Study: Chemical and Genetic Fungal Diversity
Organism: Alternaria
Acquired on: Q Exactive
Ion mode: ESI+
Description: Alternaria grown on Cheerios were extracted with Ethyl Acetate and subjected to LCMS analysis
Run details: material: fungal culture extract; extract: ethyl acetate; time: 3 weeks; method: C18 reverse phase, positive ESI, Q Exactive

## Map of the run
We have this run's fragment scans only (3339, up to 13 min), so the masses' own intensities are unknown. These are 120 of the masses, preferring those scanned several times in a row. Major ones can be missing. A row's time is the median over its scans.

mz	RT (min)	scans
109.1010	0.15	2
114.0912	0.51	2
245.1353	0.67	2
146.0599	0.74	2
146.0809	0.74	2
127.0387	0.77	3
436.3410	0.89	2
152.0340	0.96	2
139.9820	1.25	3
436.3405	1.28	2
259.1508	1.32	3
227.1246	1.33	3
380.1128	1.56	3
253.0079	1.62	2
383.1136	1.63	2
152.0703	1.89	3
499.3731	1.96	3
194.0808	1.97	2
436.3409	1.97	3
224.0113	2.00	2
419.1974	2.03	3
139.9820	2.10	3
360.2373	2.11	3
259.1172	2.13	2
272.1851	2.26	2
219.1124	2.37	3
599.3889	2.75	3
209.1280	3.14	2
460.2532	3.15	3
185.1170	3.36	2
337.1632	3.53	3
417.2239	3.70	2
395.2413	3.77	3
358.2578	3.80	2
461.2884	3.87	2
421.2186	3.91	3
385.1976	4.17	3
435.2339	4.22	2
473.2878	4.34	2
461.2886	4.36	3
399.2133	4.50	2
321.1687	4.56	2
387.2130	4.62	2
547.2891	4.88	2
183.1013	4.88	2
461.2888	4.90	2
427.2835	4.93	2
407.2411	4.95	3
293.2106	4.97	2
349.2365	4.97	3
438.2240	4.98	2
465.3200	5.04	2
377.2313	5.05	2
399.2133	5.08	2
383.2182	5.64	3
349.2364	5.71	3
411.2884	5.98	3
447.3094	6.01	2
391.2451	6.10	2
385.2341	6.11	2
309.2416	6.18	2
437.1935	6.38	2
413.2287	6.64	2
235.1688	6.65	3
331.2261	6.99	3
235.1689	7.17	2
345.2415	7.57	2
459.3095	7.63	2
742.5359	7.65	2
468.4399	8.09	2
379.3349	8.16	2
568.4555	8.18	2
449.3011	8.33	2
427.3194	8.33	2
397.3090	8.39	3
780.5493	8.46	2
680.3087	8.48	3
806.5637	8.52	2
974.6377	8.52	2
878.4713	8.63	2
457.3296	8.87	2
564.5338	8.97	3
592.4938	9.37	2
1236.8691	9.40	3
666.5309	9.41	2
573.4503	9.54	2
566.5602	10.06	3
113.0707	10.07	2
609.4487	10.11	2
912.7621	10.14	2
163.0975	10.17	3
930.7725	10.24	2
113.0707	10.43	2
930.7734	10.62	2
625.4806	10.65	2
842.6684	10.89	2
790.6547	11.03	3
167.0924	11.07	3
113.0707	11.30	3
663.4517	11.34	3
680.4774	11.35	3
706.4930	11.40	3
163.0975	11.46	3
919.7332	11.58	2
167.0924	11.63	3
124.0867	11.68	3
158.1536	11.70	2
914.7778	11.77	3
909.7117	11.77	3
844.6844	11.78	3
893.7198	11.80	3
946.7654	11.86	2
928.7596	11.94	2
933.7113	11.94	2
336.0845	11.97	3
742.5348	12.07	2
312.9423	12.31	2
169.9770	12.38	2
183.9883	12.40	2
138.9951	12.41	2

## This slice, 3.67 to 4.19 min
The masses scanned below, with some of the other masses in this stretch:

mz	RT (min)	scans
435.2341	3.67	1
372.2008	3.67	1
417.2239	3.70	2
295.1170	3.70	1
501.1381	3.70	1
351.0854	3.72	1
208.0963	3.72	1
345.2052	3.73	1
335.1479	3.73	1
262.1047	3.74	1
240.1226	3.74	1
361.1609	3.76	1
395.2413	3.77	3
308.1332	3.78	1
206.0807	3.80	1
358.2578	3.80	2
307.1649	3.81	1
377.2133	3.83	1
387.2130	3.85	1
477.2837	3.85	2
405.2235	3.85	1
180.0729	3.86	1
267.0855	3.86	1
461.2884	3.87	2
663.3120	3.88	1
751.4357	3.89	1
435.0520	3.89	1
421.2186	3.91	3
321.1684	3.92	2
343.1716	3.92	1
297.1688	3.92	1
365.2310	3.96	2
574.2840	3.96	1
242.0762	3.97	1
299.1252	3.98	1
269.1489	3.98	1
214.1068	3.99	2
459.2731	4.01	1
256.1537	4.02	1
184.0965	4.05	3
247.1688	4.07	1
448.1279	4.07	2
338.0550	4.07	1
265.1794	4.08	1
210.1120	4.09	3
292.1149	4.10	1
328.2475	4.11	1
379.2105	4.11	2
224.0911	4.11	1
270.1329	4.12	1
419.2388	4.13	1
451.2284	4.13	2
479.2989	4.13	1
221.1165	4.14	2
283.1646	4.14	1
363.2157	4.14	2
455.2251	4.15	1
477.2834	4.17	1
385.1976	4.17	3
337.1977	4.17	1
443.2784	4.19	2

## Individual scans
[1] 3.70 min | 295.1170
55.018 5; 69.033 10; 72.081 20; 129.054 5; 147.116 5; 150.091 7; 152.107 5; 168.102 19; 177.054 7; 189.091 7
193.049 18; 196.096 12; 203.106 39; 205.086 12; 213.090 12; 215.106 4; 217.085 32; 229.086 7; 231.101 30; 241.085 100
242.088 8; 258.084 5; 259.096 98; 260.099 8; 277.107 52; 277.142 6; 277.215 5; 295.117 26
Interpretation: C15H19O6+; most likely C15H18O6 as [M+H]+. No structure assigned.
Peak assignments:
- m/z 55.018 C3H3O+
- m/z 69.033 C4H5O+
- m/z 129.054 C6H9O3+ (C9H10O3 lost)
- m/z 147.116 C11H15+ (C4H4O6 lost)
- m/z 177.054 C10H9O3+ (C5H10O3 lost)
- m/z 189.091 C12H13O2+ (C3H6O4 lost)
- m/z 193.049 C10H9O4+ (C5H10O2 lost)
- m/z 203.106 C13H15O2+ (C2H4O4 lost)
- m/z 205.086 C12H13O3+ (C3H6O3 lost)
- m/z 213.090 C14H13O2+
- m/z 215.106 C14H15O2+ (CH4O4 lost)
- m/z 217.085 C13H13O3+ (C2H6O3 lost)
- m/z 229.086 C14H13O3+
- m/z 231.101 C14H15O3+ (CH2O2 + H2O lost)
- m/z 241.085 C15H13O3+ (3 H2O lost)
- m/z 259.096 C15H15O4+ (2 H2O lost)
- m/z 277.107 C15H17O5+ (H2O lost)
- m/z 295.117 C15H19O6+ (precursor)
Ranked candidates for C15H18O6 [M+H]+:
- COc1cc(O)c2c(c1)C1CC(O)C(O)CC1(C)OC2=O, p=0.29
- Scytalol A, COc1cc(O)c2c(c1)C(O)C1CC(C)(O)OCC1C2=O, p=0.03
- none of these, p=0.68

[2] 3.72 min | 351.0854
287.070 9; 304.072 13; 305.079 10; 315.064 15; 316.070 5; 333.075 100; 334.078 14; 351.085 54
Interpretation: Ion formula C20H15O6+; adduct and structure open.
Peak assignments:
- m/z 287.070 C19H11O3+ (CH2O2 + H2O lost)
- m/z 304.072 C19H12O4+•
- m/z 305.079 C19H13O4+ (CH2O2 lost)
- m/z 315.064 C20H11O4+ (2 H2O lost)
- m/z 333.075 C20H13O5+ (H2O lost)
- m/z 351.085 C20H15O6+ (precursor)

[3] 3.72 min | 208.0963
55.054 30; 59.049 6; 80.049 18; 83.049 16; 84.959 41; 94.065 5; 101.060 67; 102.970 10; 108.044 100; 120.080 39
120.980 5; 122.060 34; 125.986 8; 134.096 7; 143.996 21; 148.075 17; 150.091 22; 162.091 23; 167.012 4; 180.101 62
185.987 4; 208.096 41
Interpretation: Ion formula C11H14NO3+; adduct and structure open.
Peak assignments:
- m/z 55.054 C4H7+ (C7H7NO3 lost)
- m/z 59.049 C3H7O+ (C8H7NO2 lost)
- m/z 80.049 C5H6N+ (C6H8O3 lost)
- m/z 83.049 C5H7O+ (C6H7NO2 lost)
- m/z 94.065 C6H8N+ (C5H6O3 lost)
- m/z 101.060 C5H9O2+ (C6H5NO lost)
- m/z 108.044 C6H6NO+ (C5H8O2 lost)
- m/z 120.080 C8H10N+ (C3H4O3 lost)
- m/z 122.060 C7H8NO+ (C4H6O2 lost)
- m/z 134.096 C9H12N+ (C2H2O3 lost)
- m/z 148.075 C9H10NO+ (C2H4O2 lost)
- m/z 150.091 C9H12NO+ (C2H2O2 lost)
- m/z 162.091 C10H12NO+ (CH2O2 lost)
- m/z 180.101 C10H14NO2+ (CO lost)
- m/z 208.096 C11H14NO3+ (precursor)
Ranked candidates:
- 5-[2-formyl-5-(hydroxymethyl)pyrrol-1-yl]pentanoic acid, O=Cc1ccc(CO)n1CCCCC(=O)O as [M+H-H2O]+ (in silico), p=0.06
- CC(C)C1C(=O)OCc2ccc(C=O)n21 as [M+H]+, p=0.06
- CC(CC(=O)O)Cn1c(C=O)ccc1CO as [M+H-H2O]+ (in silico), p=0.03
- none of these, p=0.85

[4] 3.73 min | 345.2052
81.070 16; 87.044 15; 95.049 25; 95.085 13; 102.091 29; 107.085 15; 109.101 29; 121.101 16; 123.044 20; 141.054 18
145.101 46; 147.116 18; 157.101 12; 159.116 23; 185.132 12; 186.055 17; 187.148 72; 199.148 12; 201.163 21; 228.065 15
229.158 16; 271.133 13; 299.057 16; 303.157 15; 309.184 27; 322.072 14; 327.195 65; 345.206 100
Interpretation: Ion formula C21H29O4+; adduct and structure open.
Peak assignments:
- m/z 81.070 C6H9+
- m/z 87.044 C4H7O2+
- m/z 95.049 C6H7O+
- m/z 95.085 C7H11+
- m/z 107.085 C8H11+
- m/z 109.101 C8H13+
- m/z 123.044 C7H7O2+
- m/z 141.054 C7H9O3+
- m/z 145.101 C11H13+
- m/z 147.116 C11H15+ (C10H14O4 lost)
- m/z 157.101 C12H13+ (C9H16O4 lost)
- m/z 159.116 C12H15+ (C9H14O4 lost)
- m/z 185.132 C14H17+ (C7H12O4 lost)
- m/z 187.148 C14H19+ (C7H10O4 lost)
- m/z 199.148 C15H19+ (C6H10O4 lost)
- m/z 201.163 C15H21+ (C6H8O4 lost)
- m/z 229.158 C16H21O+ (C5H8O3 lost)
- m/z 271.133 C17H19O3+ (C4H10O lost)
- m/z 309.184 C21H25O2+ (2 H2O lost)
- m/z 327.195 C21H27O3+ (H2O lost)
- m/z 345.206 C21H29O4+ (precursor)

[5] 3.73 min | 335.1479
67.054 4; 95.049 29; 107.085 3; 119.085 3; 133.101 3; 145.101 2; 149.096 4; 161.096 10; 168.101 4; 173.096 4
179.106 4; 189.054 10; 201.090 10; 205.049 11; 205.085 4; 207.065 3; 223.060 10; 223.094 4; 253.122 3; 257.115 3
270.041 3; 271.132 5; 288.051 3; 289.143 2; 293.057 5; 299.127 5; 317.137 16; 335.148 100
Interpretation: C18H23O6+; most likely C18H22O6 as [M+H]+. No structure assigned.
Peak assignments:
- m/z 67.054 C5H7+
- m/z 95.049 C6H7O+
- m/z 107.085 C8H11+
- m/z 119.085 C9H11+
- m/z 133.101 C10H13+
- m/z 145.101 C11H13+ (C7H10O6 lost)
- m/z 149.096 C10H13O+ (C8H10O5 lost)
- m/z 161.096 C11H13O+ (C7H10O5 lost)
- m/z 173.096 C12H13O+ (C6H10O5 lost)
- m/z 179.106 C11H15O2+ (C7H8O4 lost)
- m/z 189.054 C11H9O3+ (C7H14O3 lost)
- m/z 201.090 C13H13O2+ (C5H10O4 lost)
- m/z 205.049 C11H9O4+ (C7H14O2 lost)
- m/z 205.085 C12H13O3+ (C6H10O3 lost)
- m/z 207.065 C11H11O4+ (C7H12O2 lost)
- m/z 223.060 C11H11O5+ (C7H12O lost)
- m/z 253.122 C17H17O2+
- m/z 271.132 C17H19O3+ (CH2O2 + H2O lost)
- m/z 289.143 C17H21O4+ (CH2O2 lost)
- m/z 299.127 C18H19O4+ (2 H2O lost)
- m/z 317.137 C18H21O5+ (H2O lost)
- m/z 335.148 C18H23O6+ (precursor)

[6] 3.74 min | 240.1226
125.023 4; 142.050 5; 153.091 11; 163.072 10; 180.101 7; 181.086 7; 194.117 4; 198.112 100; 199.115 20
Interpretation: C12H18NO4+; most likely C12H17NO4 as [M+H]+. No structure assigned.
Peak assignments:
- m/z 125.023 C6H5O3+ (C6H13NO lost)
- m/z 142.050 C6H8NO3+ (C6H10O lost)
- m/z 153.091 C9H13O2+ (C3H5NO2 lost)
- m/z 180.101 C10H14NO2+ (C2H4O2 lost)
- m/z 181.086 C10H13O3+ (C2H5NO lost)
- m/z 194.117 C11H16NO2+ (CH2O2 lost)
- m/z 198.112 C10H16NO3+ (C2H2O lost)

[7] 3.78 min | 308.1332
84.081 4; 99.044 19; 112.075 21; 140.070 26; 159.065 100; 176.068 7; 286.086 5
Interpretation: Ion formula C12H22NO8+; adduct and structure open.
Peak assignments:
- m/z 99.044 C5H7O2+
- m/z 159.065 C7H11O4+ (C5H11NO4 lost)

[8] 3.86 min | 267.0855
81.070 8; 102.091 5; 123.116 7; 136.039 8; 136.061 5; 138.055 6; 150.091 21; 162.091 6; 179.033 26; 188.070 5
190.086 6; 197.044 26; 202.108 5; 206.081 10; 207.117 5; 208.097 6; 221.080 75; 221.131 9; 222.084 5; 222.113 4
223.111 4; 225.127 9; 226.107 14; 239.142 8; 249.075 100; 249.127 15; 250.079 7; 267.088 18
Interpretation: C13H15O6+; most likely C13H14O6 as [M+H]+. No structure assigned.
Peak assignments:
- m/z 81.070 C6H9+ (C7H6O6 lost)
- m/z 179.033 C9H7O4+ (C4H8O2 lost)
- m/z 197.044 C9H9O5+ (C4H6O lost)
- m/z 221.080 C12H13O4+ (CH2O2 lost)
- m/z 249.075 C13H13O5+ (H2O lost)
- m/z 267.088 C13H15O6+ (precursor)

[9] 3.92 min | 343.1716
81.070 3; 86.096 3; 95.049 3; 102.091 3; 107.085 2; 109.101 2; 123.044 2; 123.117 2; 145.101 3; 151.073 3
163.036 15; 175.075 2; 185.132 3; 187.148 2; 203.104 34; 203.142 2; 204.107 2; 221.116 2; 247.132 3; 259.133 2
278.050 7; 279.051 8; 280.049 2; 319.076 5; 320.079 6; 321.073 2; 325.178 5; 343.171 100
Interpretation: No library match. No formula scored well. Small ions: 145.101 C11H13+, 123.117 C9H15+, 123.044 C7H7O2+, 109.101 C8H13+, 107.085 C8H11+, 102.091 C5H12NO+, 95.049 C6H7O+, 86.096 C5H12N+, 81.070 C6H9+.

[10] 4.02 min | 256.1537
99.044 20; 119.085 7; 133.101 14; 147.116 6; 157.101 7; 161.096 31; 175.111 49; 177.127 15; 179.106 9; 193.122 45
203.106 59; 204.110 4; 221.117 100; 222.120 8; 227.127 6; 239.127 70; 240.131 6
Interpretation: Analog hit: Ambrosic acid | C=C(C(=O)O)C1CC2(C)C(=O)CCC23OC1CC3C | [M+NH4]+ | delta -26.0157 | -C2H2. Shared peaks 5, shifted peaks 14. Formula C13H18O4, [M+NH4]+. The scaffold is a hypothesis.
Peak assignments:
- m/z 99.044 C5H7O2+ (C8H15NO2 lost)
- m/z 119.085 C9H11+ (C4H11NO4 lost)
- m/z 133.101 C10H13+ (C3H9NO4 lost)
- m/z 147.116 C11H15+ (C2H7NO4 lost)
- m/z 157.101 C12H13+
- m/z 161.096 C11H13O+
- m/z 175.111 C12H15O+
- m/z 177.127 C12H17O+ (CH5NO3 lost)
- m/z 193.122 C12H17O2+ (CH5NO2 lost)
- m/z 203.106 C13H15O2+ (2 H2O + NH3 lost)
- m/z 221.117 C13H17O3+ (H2O + NH3 lost)
- m/z 239.127 C13H19O4+ (NH3 lost)

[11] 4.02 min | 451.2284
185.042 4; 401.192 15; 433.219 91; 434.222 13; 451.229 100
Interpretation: C22H36NaO8+; most likely C22H36O8 as [M+Na]+. No structure assigned.
Peak assignments:
- m/z 185.042 C6H10NaO5+
- m/z 433.219 C22H34NaO7+ (H2O lost)
- m/z 451.229 C22H36NaO8+ (precursor)

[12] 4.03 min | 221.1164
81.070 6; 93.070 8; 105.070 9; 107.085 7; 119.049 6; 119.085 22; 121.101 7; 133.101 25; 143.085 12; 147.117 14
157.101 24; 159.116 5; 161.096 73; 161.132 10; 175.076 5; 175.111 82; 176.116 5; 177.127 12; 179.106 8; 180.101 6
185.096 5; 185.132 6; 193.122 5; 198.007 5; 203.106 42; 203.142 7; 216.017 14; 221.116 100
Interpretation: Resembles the [M+H]+ spectrum of Terrecyclic Acid (C=C1C(=O)CC2C3CCC(C(=O)O)C12CC3(C)C, m/z 249.1485); the precursor differs by -C2H4. (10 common, 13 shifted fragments) Likely C13H16O3, observed as [M+H]+. The scaffold is a hypothesis.
Peak assignments:
- m/z 93.070 C7H9+ (C6H8O3 lost)
- m/z 105.070 C8H9+ (C5H8O3 lost)
- m/z 107.085 C8H11+ (C5H6O3 lost)
- m/z 119.049 C8H7O+ (C5H10O2 lost)
- m/z 119.085 C9H11+ (C4H6O3 lost)
- m/z 133.101 C10H13+ (C3H4O3 lost)
- m/z 143.085 C11H11+ (C2H6O3 lost)
- m/z 147.117 C11H15+ (C2H2O3 lost)
- m/z 157.101 C12H13+ (CH2O2 + H2O lost)
- m/z 159.116 C12H15+ (CH2O3 lost)
- m/z 161.096 C11H13O+ (C2H4O2 lost)
- m/z 175.111 C12H15O+ (CH2O2 lost)
- m/z 177.127 C12H17O+ (CO2 lost)
- m/z 179.106 C11H15O2+ (C2H2O lost)
- m/z 185.096 C13H13O+ (2 H2O lost)
- m/z 193.122 C12H17O2+ (CO lost)
- m/z 203.106 C13H15O2+ (H2O lost)
- m/z 221.116 C13H17O3+ (precursor)

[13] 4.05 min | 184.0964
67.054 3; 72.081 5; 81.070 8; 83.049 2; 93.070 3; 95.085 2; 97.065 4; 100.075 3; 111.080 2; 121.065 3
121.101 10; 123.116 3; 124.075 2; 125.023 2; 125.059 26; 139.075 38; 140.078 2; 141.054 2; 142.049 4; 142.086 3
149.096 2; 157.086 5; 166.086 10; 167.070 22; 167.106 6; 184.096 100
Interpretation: Ion formula C9H14NO3+; adduct and structure open.
Peak assignments:
- m/z 67.054 C5H7+ (C4H7NO3 lost)
- m/z 72.081 C4H10N+ (C5H4O3 lost)
- m/z 81.070 C6H9+ (C3H5NO3 lost)
- m/z 83.049 C5H7O+ (C4H7NO2 lost)
- m/z 93.070 C7H9+ (C2H5NO3 lost)
- m/z 95.085 C7H11+ (C2H3NO3 lost)
- m/z 97.065 C6H9O+ (C3H5NO2 lost)
- m/z 100.075 C5H10NO+ (C4H4O2 lost)
- m/z 111.080 C7H11O+ (C2H3NO2 lost)
- m/z 121.065 C8H9O+ (CH5NO2 lost)
- m/z 124.075 C7H10NO+ (C2H4O2 lost)
- m/z 125.023 C6H5O3+ (C3H9N lost)
- m/z 125.059 C7H9O2+ (C2H5NO lost)
- m/z 139.075 C8H11O2+ (CH3NO lost)
- m/z 141.054 C7H9O3+ (C2H5N lost)
- m/z 142.049 C6H8NO3+ (C3H6 lost)
- m/z 142.086 C7H12NO2+ (C2H2O lost)
- m/z 157.086 C8H13O3+ (HCN lost)
- m/z 166.086 C9H12NO2+ (H2O lost)
- m/z 167.070 C9H11O3+ (NH3 lost)
- m/z 184.096 C9H14NO3+ (precursor)

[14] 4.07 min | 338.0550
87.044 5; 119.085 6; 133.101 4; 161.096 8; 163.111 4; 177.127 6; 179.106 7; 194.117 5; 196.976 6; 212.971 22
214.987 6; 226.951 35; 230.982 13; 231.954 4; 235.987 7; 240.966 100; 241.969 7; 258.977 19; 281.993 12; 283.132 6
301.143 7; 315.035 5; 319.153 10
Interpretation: Reads as inorganic or metal-containing ion. This scan alone may not settle the call.

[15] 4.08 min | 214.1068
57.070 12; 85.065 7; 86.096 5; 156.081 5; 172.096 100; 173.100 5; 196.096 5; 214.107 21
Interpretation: Ion formula C10H16NO4+; adduct and structure open.
Peak assignments:
- m/z 57.070 C4H9+ (C6H7NO4 lost)
- m/z 85.065 C5H9O+ (C5H7NO3 lost)
- m/z 86.096 C5H12N+ (C5H4O4 lost)
- m/z 172.096 C8H14NO3+ (C2H2O lost)
- m/z 196.096 C10H14NO3+ (H2O lost)
- m/z 214.107 C10H16NO4+ (precursor)

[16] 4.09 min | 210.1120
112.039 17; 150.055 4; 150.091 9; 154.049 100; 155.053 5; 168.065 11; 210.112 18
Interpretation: Ion formula C11H16NO3+; adduct and structure open.
Peak assignments:
- m/z 112.039 C5H6NO2+ (C6H10O lost)
- m/z 150.055 C8H8NO2+ (C3H8O lost)
- m/z 150.091 C9H12NO+ (C2H4O2 lost)
- m/z 154.049 C7H8NO3+ (C4H8 lost)
- m/z 168.065 C8H10NO3+ (C3H6 lost)
- m/z 210.112 C11H16NO3+ (precursor)

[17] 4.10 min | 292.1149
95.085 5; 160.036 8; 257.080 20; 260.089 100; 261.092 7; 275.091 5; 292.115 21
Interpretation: C13H19NNaO5+; most likely C13H19NO5 as [M+Na]+. No structure assigned. This scan alone may not settle the call.
Peak assignments:
- m/z 95.085 C7H11+ (C6H8NNaO5 lost)
- m/z 160.036 C7H7NNaO2+ (C6H12O3 lost)
- m/z 260.089 C12H15NNaO4+ (CH4O lost)
- m/z 292.115 C13H19NNaO5+ (precursor)

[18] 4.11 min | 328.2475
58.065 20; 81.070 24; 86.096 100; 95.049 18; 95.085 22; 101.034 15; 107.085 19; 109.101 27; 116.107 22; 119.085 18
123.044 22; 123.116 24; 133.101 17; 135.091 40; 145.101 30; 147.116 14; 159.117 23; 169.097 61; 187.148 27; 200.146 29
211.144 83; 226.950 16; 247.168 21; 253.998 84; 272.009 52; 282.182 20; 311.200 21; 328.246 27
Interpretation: Tentative composition C18H34NO4+.
Peak assignments:
- m/z 81.070 C6H9+
- m/z 95.049 C6H7O+
- m/z 95.085 C7H11+
- m/z 107.085 C8H11+
- m/z 109.101 C8H13+
- m/z 119.085 C9H11+
- m/z 123.044 C7H7O2+
- m/z 123.116 C9H15+
- m/z 133.101 C10H13+
- m/z 145.101 C11H13+
- m/z 147.116 C11H15+
- m/z 159.117 C12H15+
- m/z 247.168 C16H23O2+
- m/z 282.182 C16H26O4+•
- m/z 328.246 C18H34NO4+ (precursor)

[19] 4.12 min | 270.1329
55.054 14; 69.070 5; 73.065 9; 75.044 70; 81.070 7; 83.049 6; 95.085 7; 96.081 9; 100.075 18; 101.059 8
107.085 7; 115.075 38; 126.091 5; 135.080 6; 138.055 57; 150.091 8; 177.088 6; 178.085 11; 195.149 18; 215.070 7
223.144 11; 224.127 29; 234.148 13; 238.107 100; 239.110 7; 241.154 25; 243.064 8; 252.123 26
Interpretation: Appears at about the same time as scan 17, and the two masses fit one molecule, C13H19NO5, as [M+Na]+ there and [M+H]+ here. That would make the ion C13H20NO5+.
Peak assignments:
- m/z 55.054 C4H7+
- m/z 69.070 C5H9+
- m/z 73.065 C4H9O+ (C9H11NO4 lost)
- m/z 75.044 C3H7O2+ (C10H13NO3 lost)
- m/z 81.070 C6H9+ (C7H11NO5 lost)
- m/z 83.049 C5H7O+ (C8H13NO4 lost)
- m/z 95.085 C7H11+ (C6H9NO5 lost)
- m/z 96.081 C6H10N+ (C7H10O5 lost)
- m/z 100.075 C5H10NO+ (C8H10O4 lost)
- m/z 101.059 C5H9O2+ (C8H11NO3 lost)
- m/z 107.085 C8H11+ (C5H9NO5 lost)
- m/z 115.075 C6H11O2+ (C7H9NO3 lost)
- m/z 126.091 C7H12NO+ (C6H8O4 lost)
- m/z 135.080 C9H11O+ (C4H9NO4 lost)
- m/z 138.055 C7H8NO2+ (C6H12O3 lost)
- m/z 150.091 C9H12NO+ (C4H8O4 lost)
- m/z 178.085 C10H12NO2+ (C3H8O3 lost)
- m/z 224.127 C12H18NO3+ (CH2O2 lost)
- m/z 238.107 C12H16NO4+ (CH4O lost)
- m/z 252.123 C13H18NO4+ (H2O lost)

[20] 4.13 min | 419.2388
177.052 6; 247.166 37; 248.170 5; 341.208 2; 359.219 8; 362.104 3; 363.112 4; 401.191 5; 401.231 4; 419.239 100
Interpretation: C22H36NaO6+; most likely C22H36O6 as [M+Na]+. No structure assigned.
Peak assignments:
- m/z 177.052 C8H10NaO3+
- m/z 247.166 C14H24NaO2+ (C8H12O4 lost)
- m/z 341.208 C20H30NaO3+ (C2H6O3 lost)
- m/z 359.219 C20H32NaO4+ (C2H4O2 lost)
- m/z 419.239 C22H36NaO6+ (precursor)

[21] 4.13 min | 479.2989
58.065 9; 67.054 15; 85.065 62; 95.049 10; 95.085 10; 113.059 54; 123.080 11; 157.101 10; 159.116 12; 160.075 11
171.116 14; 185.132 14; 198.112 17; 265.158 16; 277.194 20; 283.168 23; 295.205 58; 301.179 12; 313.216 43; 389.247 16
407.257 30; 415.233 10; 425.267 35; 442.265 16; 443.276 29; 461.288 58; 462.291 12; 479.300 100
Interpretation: C27H43O7+; most likely C27H42O7 as [M+H]+. No structure assigned.
Peak assignments:
- m/z 67.054 C5H7+
- m/z 85.065 C5H9O+
- m/z 95.049 C6H7O+
- m/z 95.085 C7H11+
- m/z 113.059 C6H9O2+
- m/z 123.080 C8H11O+
- m/z 157.101 C12H13+
- m/z 159.116 C12H15+
- m/z 171.116 C13H15+
- m/z 185.132 C14H17+
- m/z 301.179 C19H25O3+ (C8H18O4 lost)
- m/z 313.216 C21H29O2+ (C6H14O5 lost)
- m/z 389.247 C27H33O2+
- m/z 407.257 C27H35O3+
- m/z 425.267 C27H37O4+ (3 H2O lost)
- m/z 461.288 C27H41O6+ (H2O lost)
- m/z 479.300 C27H43O7+ (precursor)

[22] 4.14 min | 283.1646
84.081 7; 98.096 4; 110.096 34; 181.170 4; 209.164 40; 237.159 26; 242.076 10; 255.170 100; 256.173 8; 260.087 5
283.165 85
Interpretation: C14H23N2O4+; most likely C14H22N2O4 as [M+H]+. No structure assigned. Likely class: Carboxylic acids and derivatives.
Peak assignments:
- m/z 84.081 C5H10N+ (C9H13NO4 lost)
- m/z 98.096 C6H12N+ (C8H11NO4 lost)
- m/z 110.096 C7H12N+ (C7H11NO4 lost)
- m/z 181.170 C11H21N2+ (C3H2O4 lost)
- m/z 209.164 C12H21N2O+ (C2H2O3 lost)
- m/z 237.159 C13H21N2O2+ (CH2O2 lost)
- m/z 255.170 C13H23N2O3+ (CO lost)
- m/z 283.165 C14H23N2O4+ (precursor)

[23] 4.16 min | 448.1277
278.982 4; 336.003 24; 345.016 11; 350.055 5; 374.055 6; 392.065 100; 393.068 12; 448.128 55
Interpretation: Reads as metal adduct ion.

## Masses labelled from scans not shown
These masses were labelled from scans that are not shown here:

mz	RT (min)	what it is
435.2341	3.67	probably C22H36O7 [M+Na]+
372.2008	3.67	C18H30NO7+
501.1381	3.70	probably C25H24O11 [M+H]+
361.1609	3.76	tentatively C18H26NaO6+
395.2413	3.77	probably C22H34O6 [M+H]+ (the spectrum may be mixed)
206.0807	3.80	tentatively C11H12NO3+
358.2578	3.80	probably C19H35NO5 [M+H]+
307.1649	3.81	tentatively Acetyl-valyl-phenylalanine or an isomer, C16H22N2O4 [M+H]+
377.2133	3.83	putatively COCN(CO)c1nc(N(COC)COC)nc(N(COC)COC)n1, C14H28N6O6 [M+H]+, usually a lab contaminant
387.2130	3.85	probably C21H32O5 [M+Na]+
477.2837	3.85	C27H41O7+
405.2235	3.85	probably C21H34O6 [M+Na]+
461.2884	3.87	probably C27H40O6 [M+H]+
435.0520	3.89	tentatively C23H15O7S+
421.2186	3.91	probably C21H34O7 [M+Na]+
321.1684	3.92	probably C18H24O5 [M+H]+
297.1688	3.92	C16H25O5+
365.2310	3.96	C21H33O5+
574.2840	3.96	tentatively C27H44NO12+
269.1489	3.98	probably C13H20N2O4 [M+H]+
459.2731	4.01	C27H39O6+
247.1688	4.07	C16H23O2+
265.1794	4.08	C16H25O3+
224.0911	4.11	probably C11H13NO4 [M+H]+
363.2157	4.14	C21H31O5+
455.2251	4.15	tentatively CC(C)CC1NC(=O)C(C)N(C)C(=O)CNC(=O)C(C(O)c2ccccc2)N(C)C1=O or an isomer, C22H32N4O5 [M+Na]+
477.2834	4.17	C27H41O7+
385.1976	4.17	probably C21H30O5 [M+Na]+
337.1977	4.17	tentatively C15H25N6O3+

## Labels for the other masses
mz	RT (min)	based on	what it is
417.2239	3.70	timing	probably [M+Na]+ of the molecule that gives 395.2413 (C22H34O6)
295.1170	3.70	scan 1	probably C15H18O6 [M+H]+
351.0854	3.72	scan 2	C20H15O6+
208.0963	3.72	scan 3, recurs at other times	C11H14NO3+ (perhaps background, or a peak's tail)
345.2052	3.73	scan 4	C21H29O4+
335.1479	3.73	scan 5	probably C18H22O6 [M+H]+
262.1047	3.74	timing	probably [M+Na]+ of the molecule that gives 240.1226 (C12H17NO4)
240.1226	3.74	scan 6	probably C12H17NO4 [M+H]+
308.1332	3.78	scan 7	C12H22NO8+
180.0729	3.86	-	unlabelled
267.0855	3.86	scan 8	probably C13H14O6 [M+H]+
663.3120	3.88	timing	probably [2M+Na]+ of the molecule that gives 321.1684 (C18H24O5)
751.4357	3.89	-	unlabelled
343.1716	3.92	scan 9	unlabelled
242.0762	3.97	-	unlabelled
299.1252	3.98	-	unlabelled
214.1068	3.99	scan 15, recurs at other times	C10H16NO4+ (perhaps background, or a peak's tail)
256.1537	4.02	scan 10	probably C13H18O4 [M+NH4]+
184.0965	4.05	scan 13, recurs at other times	C9H14NO3+ (perhaps background, or a peak's tail)
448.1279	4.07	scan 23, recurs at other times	probably a metal adduct ion (perhaps background, or a peak's tail)
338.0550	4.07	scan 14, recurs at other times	probably an inorganic or metal-containing ion (perhaps background, or a peak's tail)
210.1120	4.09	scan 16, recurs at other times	C11H16NO3+ (perhaps background, or a peak's tail)
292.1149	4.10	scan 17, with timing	probably [M+Na]+ of the molecule that gives 270.1329 (C13H19NO5)
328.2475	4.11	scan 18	tentatively C18H34NO4+
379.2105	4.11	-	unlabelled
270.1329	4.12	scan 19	probably C13H19NO5 [M+H]+
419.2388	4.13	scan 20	probably C22H36O6 [M+Na]+
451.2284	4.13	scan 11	probably C22H36O8 [M+Na]+
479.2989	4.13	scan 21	probably C27H42O7 [M+H]+
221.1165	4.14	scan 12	probably C13H16O3 [M+H]+
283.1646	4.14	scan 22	probably C14H22N2O4 [M+H]+
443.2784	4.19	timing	probably [M+H-2H2O]+ of the molecule that gives 479.2989 (C27H42O7)

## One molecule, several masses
- At 3.74 min, 2 masses probably come from one molecule, C12H17NO4: 240.1226 [M+H]+ and 262.1047 [M+Na]+.
- At 3.77 min, 2 masses probably come from one molecule, C22H34O6: 395.2413 [M+H]+ and 417.2239 [M+Na]+.
- At 3.92 min, 2 masses probably come from one molecule, C18H24O5: 321.1684 [M+H]+ and 663.3120 [2M+Na]+.
- At 4.12 min, 2 masses probably come from one molecule, C13H19NO5: 270.1329 [M+H]+ and 292.1149 [M+Na]+.
- At 4.13 min, 2 masses probably come from one molecule, C27H42O7: 479.2989 [M+H]+ and 443.2784 [M+H-2H2O]+.